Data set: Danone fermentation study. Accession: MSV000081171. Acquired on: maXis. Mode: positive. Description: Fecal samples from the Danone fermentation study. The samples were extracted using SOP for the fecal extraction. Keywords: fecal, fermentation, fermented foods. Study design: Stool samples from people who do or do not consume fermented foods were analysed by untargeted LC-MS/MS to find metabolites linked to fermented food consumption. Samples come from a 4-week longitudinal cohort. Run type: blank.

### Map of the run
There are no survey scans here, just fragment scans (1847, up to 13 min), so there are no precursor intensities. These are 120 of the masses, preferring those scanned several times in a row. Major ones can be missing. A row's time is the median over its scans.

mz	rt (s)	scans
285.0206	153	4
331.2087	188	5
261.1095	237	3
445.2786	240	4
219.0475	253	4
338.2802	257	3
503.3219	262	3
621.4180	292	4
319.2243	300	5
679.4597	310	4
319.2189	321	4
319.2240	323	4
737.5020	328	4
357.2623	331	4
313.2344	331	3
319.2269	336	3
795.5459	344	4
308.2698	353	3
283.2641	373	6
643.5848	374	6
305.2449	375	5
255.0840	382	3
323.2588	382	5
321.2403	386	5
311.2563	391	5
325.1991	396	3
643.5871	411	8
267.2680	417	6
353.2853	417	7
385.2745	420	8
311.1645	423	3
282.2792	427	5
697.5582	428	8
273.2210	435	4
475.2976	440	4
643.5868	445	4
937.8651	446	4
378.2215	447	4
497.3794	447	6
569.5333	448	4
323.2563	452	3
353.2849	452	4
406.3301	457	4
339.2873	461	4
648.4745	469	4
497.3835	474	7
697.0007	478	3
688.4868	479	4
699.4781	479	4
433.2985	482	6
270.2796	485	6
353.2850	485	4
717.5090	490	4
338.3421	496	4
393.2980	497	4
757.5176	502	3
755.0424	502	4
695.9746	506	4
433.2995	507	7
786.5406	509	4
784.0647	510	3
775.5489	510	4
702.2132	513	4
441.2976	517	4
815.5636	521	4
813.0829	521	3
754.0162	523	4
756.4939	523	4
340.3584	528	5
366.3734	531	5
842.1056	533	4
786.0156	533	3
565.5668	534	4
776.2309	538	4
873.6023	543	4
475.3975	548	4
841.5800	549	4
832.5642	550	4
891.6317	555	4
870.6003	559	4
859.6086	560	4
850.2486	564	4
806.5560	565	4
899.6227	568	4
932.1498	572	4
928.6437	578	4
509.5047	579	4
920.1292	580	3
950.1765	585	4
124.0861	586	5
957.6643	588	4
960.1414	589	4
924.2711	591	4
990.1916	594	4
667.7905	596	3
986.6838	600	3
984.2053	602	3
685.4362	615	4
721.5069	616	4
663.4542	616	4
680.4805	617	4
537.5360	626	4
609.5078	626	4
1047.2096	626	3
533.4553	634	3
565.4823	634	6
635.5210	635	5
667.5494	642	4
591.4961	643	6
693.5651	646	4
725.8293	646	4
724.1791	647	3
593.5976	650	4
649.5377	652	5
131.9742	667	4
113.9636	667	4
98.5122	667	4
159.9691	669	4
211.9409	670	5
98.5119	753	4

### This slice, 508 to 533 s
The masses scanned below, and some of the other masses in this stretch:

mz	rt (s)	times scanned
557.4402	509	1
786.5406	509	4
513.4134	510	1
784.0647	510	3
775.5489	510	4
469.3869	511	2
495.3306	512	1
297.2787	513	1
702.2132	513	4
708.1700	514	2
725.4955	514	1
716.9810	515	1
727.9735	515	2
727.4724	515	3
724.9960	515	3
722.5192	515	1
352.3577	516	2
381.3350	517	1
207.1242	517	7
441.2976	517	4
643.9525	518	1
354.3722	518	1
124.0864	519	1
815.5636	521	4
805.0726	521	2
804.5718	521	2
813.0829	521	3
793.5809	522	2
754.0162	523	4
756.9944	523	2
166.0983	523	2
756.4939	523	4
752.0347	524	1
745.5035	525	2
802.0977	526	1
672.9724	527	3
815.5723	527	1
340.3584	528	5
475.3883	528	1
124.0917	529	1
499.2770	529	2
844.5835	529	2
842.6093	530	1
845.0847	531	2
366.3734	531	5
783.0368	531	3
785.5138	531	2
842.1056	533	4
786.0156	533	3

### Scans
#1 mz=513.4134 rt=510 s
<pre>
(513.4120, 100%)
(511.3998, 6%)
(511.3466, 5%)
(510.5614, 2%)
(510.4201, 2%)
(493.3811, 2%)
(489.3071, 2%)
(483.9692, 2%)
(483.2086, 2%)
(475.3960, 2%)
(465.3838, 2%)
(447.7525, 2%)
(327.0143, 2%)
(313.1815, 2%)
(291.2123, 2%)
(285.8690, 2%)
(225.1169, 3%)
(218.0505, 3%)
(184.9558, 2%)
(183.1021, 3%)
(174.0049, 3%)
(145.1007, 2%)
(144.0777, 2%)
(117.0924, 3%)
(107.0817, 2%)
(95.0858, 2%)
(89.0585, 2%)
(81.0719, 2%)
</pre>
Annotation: Fragments with one fitting formula: 145.1007 C11H13+, 95.0858 C7H11+. No confident formula. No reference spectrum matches.

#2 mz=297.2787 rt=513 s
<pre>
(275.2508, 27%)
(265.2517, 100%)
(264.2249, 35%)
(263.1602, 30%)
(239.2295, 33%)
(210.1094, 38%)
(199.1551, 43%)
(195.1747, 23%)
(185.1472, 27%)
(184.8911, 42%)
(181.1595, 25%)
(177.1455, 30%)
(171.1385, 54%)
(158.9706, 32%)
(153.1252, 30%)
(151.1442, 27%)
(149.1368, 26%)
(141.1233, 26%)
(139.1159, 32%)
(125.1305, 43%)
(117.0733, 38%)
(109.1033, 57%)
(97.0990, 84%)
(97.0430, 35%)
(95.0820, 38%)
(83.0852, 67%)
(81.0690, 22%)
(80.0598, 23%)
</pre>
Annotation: Neutral losses: CH4O to 265.2517. Fragments with one fitting formula: 171.1385 C10H19O2+, 83.0852 C6H11+, 81.0690 C6H9+. No confident formula. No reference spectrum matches.

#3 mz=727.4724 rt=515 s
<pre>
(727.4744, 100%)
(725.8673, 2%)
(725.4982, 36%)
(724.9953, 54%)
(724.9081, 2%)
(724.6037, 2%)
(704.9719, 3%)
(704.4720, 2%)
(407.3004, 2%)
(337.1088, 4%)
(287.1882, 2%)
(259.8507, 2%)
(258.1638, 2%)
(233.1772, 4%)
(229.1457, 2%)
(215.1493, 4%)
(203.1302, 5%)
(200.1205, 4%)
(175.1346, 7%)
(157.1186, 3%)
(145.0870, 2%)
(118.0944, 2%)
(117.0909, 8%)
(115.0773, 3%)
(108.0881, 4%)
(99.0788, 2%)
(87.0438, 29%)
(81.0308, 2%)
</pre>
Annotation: Fragments with one fitting formula: 117.0909 C6H13O2+, 87.0438 C4H7O2+. No confident formula. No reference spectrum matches.

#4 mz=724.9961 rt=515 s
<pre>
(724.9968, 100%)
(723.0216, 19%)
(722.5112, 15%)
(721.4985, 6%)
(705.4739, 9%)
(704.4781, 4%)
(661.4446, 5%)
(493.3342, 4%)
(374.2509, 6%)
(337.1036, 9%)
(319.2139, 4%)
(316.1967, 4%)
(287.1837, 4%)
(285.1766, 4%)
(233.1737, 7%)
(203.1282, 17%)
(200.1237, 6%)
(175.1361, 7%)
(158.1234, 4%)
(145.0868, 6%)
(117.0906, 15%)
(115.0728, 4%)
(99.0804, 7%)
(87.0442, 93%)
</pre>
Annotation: Fragments with one fitting formula: 99.0804 C6H11O+, 87.0442 C4H7O2+. No confident formula. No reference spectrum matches.

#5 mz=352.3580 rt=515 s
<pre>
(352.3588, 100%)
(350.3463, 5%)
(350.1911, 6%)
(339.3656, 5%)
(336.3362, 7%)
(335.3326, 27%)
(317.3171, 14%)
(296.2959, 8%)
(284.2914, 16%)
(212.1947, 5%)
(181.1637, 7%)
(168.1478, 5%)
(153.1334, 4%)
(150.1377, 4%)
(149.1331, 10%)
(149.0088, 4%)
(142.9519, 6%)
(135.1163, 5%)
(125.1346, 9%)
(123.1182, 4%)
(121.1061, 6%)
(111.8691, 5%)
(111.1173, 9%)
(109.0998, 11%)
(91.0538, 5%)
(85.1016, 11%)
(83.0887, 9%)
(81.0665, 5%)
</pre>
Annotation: Tentative composition C23H46NO+.

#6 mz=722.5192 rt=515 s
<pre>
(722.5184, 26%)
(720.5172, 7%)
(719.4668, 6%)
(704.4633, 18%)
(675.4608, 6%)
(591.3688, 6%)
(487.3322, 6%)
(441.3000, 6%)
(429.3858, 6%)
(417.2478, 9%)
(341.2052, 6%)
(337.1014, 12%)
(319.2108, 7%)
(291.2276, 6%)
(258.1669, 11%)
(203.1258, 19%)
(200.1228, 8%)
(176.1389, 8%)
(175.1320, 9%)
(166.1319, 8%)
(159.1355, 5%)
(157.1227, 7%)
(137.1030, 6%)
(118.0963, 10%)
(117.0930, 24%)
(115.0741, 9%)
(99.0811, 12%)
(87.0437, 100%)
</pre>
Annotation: Fragments with one fitting formula: 157.1227 C9H17O2+, 99.0811 C6H11O+, 87.0437 C4H7O2+. No confident formula. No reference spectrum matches.

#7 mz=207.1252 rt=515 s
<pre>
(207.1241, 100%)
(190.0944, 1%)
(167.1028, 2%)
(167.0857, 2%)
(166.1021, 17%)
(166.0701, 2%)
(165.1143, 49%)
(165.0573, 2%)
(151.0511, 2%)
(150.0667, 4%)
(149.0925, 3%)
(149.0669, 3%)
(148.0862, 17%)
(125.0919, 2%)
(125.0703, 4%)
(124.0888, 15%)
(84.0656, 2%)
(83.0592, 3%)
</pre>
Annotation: Composition C10H15N4O+; not identified further. This scan alone may not settle the call.

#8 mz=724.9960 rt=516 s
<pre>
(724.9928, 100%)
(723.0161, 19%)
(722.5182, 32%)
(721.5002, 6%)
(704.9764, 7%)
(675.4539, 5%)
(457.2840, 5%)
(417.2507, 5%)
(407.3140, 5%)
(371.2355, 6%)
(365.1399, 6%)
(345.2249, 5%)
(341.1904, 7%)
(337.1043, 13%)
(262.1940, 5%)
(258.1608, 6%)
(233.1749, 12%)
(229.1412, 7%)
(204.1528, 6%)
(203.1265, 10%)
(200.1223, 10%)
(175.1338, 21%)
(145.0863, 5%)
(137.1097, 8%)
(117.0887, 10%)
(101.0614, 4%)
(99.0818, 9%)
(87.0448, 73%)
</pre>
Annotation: Fragments with one fitting formula: 145.0863 C7H13O3+, 87.0448 C4H7O2+. No confident formula. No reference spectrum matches.

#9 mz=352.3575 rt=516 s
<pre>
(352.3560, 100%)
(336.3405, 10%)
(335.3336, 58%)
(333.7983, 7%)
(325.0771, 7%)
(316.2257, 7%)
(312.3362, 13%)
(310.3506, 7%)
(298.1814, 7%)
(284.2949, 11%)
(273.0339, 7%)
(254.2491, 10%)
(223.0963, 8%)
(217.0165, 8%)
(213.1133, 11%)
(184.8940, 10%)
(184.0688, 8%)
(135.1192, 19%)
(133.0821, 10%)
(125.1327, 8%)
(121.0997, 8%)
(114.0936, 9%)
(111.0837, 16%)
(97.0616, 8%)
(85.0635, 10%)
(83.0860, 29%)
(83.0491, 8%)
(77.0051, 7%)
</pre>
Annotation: Tentative composition C23H46NO+.

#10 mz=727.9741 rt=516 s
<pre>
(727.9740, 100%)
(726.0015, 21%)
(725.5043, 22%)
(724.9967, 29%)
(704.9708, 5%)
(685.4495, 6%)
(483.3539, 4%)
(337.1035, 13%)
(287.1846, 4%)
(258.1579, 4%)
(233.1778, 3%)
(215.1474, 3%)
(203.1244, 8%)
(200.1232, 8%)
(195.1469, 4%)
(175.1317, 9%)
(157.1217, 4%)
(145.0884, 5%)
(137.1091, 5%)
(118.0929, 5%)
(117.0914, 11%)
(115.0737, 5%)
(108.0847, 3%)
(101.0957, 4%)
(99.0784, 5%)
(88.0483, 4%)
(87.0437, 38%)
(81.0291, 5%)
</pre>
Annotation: Fragments with one fitting formula: 117.0914 C6H13O2+, 87.0437 C4H7O2+. No confident formula. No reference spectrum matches.

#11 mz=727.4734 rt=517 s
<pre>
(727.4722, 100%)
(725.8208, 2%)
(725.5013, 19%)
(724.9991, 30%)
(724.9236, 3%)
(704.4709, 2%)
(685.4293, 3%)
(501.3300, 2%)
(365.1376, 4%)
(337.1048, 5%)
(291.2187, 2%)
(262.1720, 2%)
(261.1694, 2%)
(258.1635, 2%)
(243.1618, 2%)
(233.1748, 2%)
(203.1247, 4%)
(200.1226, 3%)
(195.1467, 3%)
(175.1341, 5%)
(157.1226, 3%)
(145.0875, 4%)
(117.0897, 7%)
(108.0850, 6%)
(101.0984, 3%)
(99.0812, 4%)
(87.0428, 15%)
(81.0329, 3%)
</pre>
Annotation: Fragments with one fitting formula: 157.1226 C9H17O2+, 99.0812 C6H11O+. No confident formula. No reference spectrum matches.

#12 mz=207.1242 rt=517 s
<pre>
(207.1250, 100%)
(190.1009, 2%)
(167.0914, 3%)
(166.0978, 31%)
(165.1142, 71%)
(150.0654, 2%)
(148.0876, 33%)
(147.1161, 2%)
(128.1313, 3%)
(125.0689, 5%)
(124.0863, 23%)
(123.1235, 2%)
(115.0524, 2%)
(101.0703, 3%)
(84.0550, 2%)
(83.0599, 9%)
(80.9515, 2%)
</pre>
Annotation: Composition C10H15N4O+; not identified further.
Peak assignments: 83.0599 C4H7N2+; 124.0863 C6H10N3+; 148.0876 C8H10N3+; 166.0978 C8H12N3O+; 207.1250 precursor

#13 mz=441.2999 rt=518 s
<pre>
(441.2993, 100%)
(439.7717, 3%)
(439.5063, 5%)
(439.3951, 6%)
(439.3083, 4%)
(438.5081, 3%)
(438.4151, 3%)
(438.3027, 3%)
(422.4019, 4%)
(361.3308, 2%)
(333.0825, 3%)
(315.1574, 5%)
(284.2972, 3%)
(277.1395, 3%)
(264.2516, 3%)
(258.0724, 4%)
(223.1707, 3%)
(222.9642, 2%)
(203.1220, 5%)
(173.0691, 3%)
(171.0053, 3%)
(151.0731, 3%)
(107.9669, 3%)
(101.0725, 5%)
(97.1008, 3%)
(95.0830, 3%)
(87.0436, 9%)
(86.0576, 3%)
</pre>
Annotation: Tentative composition C26H42NaO4+. This scan alone may not settle the call.

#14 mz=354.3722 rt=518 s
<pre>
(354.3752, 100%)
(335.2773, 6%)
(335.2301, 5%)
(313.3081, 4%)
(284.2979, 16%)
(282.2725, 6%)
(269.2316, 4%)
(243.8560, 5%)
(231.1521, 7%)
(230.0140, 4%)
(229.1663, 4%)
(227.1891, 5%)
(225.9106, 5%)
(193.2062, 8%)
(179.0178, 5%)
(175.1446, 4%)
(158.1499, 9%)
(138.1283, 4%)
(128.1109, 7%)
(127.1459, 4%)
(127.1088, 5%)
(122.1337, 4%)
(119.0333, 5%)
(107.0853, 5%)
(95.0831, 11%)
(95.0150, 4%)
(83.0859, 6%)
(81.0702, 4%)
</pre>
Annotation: Fragments with one fitting formula: 138.1283 C9H16N+, 107.0853 C8H11+, 83.0859 C6H11+, 81.0702 C6H9+. No confident formula. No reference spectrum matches.

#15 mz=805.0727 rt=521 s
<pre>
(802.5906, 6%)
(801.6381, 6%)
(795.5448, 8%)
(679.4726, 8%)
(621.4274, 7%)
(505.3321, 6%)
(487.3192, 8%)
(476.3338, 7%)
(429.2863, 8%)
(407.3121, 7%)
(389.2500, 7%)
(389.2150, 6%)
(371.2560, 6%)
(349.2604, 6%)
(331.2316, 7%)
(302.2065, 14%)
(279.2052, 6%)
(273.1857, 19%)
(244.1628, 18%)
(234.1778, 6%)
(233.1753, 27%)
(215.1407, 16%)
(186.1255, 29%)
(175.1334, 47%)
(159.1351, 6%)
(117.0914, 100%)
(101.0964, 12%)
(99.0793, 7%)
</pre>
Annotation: Fragments with one fitting formula: 117.0914 C6H13O2+, 101.0964 C6H13O+. No confident formula. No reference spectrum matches.

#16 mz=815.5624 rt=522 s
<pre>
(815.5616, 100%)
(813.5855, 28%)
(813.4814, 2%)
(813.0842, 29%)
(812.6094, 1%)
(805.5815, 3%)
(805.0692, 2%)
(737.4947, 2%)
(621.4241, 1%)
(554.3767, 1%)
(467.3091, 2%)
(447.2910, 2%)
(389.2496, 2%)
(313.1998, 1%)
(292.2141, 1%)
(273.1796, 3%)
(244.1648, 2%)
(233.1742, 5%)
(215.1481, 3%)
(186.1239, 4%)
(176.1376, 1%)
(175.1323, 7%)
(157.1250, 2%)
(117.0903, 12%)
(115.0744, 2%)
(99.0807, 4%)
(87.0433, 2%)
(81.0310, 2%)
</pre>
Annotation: Fragments with one fitting formula: 99.0807 C6H11O+, 87.0433 C4H7O2+. No confident formula. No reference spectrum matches.

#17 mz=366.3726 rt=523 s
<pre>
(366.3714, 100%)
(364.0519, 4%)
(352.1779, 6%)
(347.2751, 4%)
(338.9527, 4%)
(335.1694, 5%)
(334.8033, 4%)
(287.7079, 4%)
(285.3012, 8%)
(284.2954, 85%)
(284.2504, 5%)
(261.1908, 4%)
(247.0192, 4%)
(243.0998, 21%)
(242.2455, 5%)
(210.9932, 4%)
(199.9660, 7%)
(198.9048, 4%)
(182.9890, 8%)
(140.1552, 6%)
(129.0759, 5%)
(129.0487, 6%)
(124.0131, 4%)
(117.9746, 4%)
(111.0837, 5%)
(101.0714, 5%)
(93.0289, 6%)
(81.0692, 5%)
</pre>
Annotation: Tentative composition C24H48NO+.
Peak assignments: 81.0692 C6H9+; 284.2954 C18H38NO+; 366.3714 precursor

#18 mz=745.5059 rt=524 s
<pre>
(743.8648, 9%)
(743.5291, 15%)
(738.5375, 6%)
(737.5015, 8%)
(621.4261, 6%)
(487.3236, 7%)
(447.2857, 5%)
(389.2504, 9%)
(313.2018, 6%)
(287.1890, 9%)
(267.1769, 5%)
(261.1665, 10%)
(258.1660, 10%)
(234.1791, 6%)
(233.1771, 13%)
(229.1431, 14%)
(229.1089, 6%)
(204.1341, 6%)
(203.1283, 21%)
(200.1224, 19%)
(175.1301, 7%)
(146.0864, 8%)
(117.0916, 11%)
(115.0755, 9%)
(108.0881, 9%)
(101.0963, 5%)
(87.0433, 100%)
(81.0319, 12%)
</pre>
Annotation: Fragments with one fitting formula: 117.0916 C6H13O2+, 115.0755 C6H11O2+, 101.0963 C6H13O+, 87.0433 C4H7O2+. No confident formula. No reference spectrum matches.

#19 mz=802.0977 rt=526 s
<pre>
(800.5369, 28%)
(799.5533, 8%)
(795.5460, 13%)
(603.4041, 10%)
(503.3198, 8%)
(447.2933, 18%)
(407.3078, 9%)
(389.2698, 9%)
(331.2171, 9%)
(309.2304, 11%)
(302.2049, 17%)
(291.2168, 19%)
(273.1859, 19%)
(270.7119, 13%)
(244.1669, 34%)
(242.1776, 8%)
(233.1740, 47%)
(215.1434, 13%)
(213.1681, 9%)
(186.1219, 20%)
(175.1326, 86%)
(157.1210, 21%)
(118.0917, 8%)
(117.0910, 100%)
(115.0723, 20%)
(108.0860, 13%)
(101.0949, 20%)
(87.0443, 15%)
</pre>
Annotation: Fragments with one fitting formula: 117.0910 C6H13O2+, 87.0443 C4H7O2+. No confident formula. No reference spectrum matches.

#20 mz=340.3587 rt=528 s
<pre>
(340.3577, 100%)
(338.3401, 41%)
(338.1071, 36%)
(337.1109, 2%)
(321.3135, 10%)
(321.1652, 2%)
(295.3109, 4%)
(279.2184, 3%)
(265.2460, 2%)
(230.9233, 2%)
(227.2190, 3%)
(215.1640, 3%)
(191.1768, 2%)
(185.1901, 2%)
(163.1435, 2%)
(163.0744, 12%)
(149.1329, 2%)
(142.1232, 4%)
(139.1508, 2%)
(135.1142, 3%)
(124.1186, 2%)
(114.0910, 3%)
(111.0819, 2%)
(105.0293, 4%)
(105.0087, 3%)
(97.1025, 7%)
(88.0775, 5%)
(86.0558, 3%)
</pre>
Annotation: Fragments with one fitting formula: 142.1232 C8H16NO+. No confident formula. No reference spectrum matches.

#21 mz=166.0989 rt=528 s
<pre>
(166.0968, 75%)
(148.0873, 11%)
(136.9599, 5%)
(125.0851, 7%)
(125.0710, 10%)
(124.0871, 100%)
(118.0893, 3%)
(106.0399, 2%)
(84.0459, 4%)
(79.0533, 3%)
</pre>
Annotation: Neutral losses: H2O to 148.0873, C2H2O to 124.0871. Fragments with one fitting formula: 125.0710 C6H9N2O+. No confident formula. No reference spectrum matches.

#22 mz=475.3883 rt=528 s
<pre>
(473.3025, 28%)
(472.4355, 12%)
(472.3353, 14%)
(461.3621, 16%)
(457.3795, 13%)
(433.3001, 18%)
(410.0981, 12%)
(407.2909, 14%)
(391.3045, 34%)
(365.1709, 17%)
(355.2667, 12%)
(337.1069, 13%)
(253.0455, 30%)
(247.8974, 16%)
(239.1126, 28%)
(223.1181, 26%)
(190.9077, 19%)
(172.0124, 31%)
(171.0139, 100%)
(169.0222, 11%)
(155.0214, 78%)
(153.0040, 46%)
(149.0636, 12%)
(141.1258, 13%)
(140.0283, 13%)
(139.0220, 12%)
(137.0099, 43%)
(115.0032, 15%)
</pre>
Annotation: Fragments with one fitting formula: 115.0032 C4H3O4+. No confident formula. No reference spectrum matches.

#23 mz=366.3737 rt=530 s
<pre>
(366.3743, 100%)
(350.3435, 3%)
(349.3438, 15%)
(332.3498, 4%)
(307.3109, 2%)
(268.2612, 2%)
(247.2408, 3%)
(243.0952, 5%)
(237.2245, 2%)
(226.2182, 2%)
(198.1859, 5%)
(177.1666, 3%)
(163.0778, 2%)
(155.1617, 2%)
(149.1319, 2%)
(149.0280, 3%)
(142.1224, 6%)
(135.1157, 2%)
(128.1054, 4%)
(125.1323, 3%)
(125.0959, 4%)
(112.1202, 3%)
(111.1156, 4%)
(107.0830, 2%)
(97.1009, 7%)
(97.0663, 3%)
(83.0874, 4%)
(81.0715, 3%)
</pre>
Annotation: Composition C24H48NO+; not identified further.

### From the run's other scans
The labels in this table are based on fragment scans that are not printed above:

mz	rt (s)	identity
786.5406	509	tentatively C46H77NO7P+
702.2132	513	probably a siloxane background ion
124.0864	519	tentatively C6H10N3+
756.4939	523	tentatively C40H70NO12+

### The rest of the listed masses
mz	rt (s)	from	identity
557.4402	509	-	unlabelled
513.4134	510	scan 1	unlabelled
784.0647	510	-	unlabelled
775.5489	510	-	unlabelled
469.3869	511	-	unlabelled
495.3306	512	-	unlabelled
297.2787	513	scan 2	unlabelled
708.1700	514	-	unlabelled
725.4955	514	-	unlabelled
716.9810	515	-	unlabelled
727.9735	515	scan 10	unlabelled
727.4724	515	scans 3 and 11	unlabelled
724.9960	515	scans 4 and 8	unlabelled
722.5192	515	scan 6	unlabelled
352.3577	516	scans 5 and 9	tentatively C23H46NO+
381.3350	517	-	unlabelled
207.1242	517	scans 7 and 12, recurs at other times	probably C10H15N4O+ (perhaps background, or a peak's tail)
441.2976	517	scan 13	tentatively C26H42NaO4+
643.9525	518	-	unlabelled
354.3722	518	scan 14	unlabelled
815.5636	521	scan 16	unlabelled
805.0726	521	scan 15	unlabelled
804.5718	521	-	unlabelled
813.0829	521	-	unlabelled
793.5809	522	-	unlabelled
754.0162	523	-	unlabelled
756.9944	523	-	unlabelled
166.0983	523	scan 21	unlabelled
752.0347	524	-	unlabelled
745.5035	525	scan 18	unlabelled
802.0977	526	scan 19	unlabelled
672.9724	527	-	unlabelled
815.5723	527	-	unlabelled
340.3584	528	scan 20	unlabelled
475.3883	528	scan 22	unlabelled
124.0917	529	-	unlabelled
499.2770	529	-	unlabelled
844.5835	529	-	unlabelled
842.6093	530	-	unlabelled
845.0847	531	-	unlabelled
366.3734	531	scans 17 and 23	tentatively C24H48NO+
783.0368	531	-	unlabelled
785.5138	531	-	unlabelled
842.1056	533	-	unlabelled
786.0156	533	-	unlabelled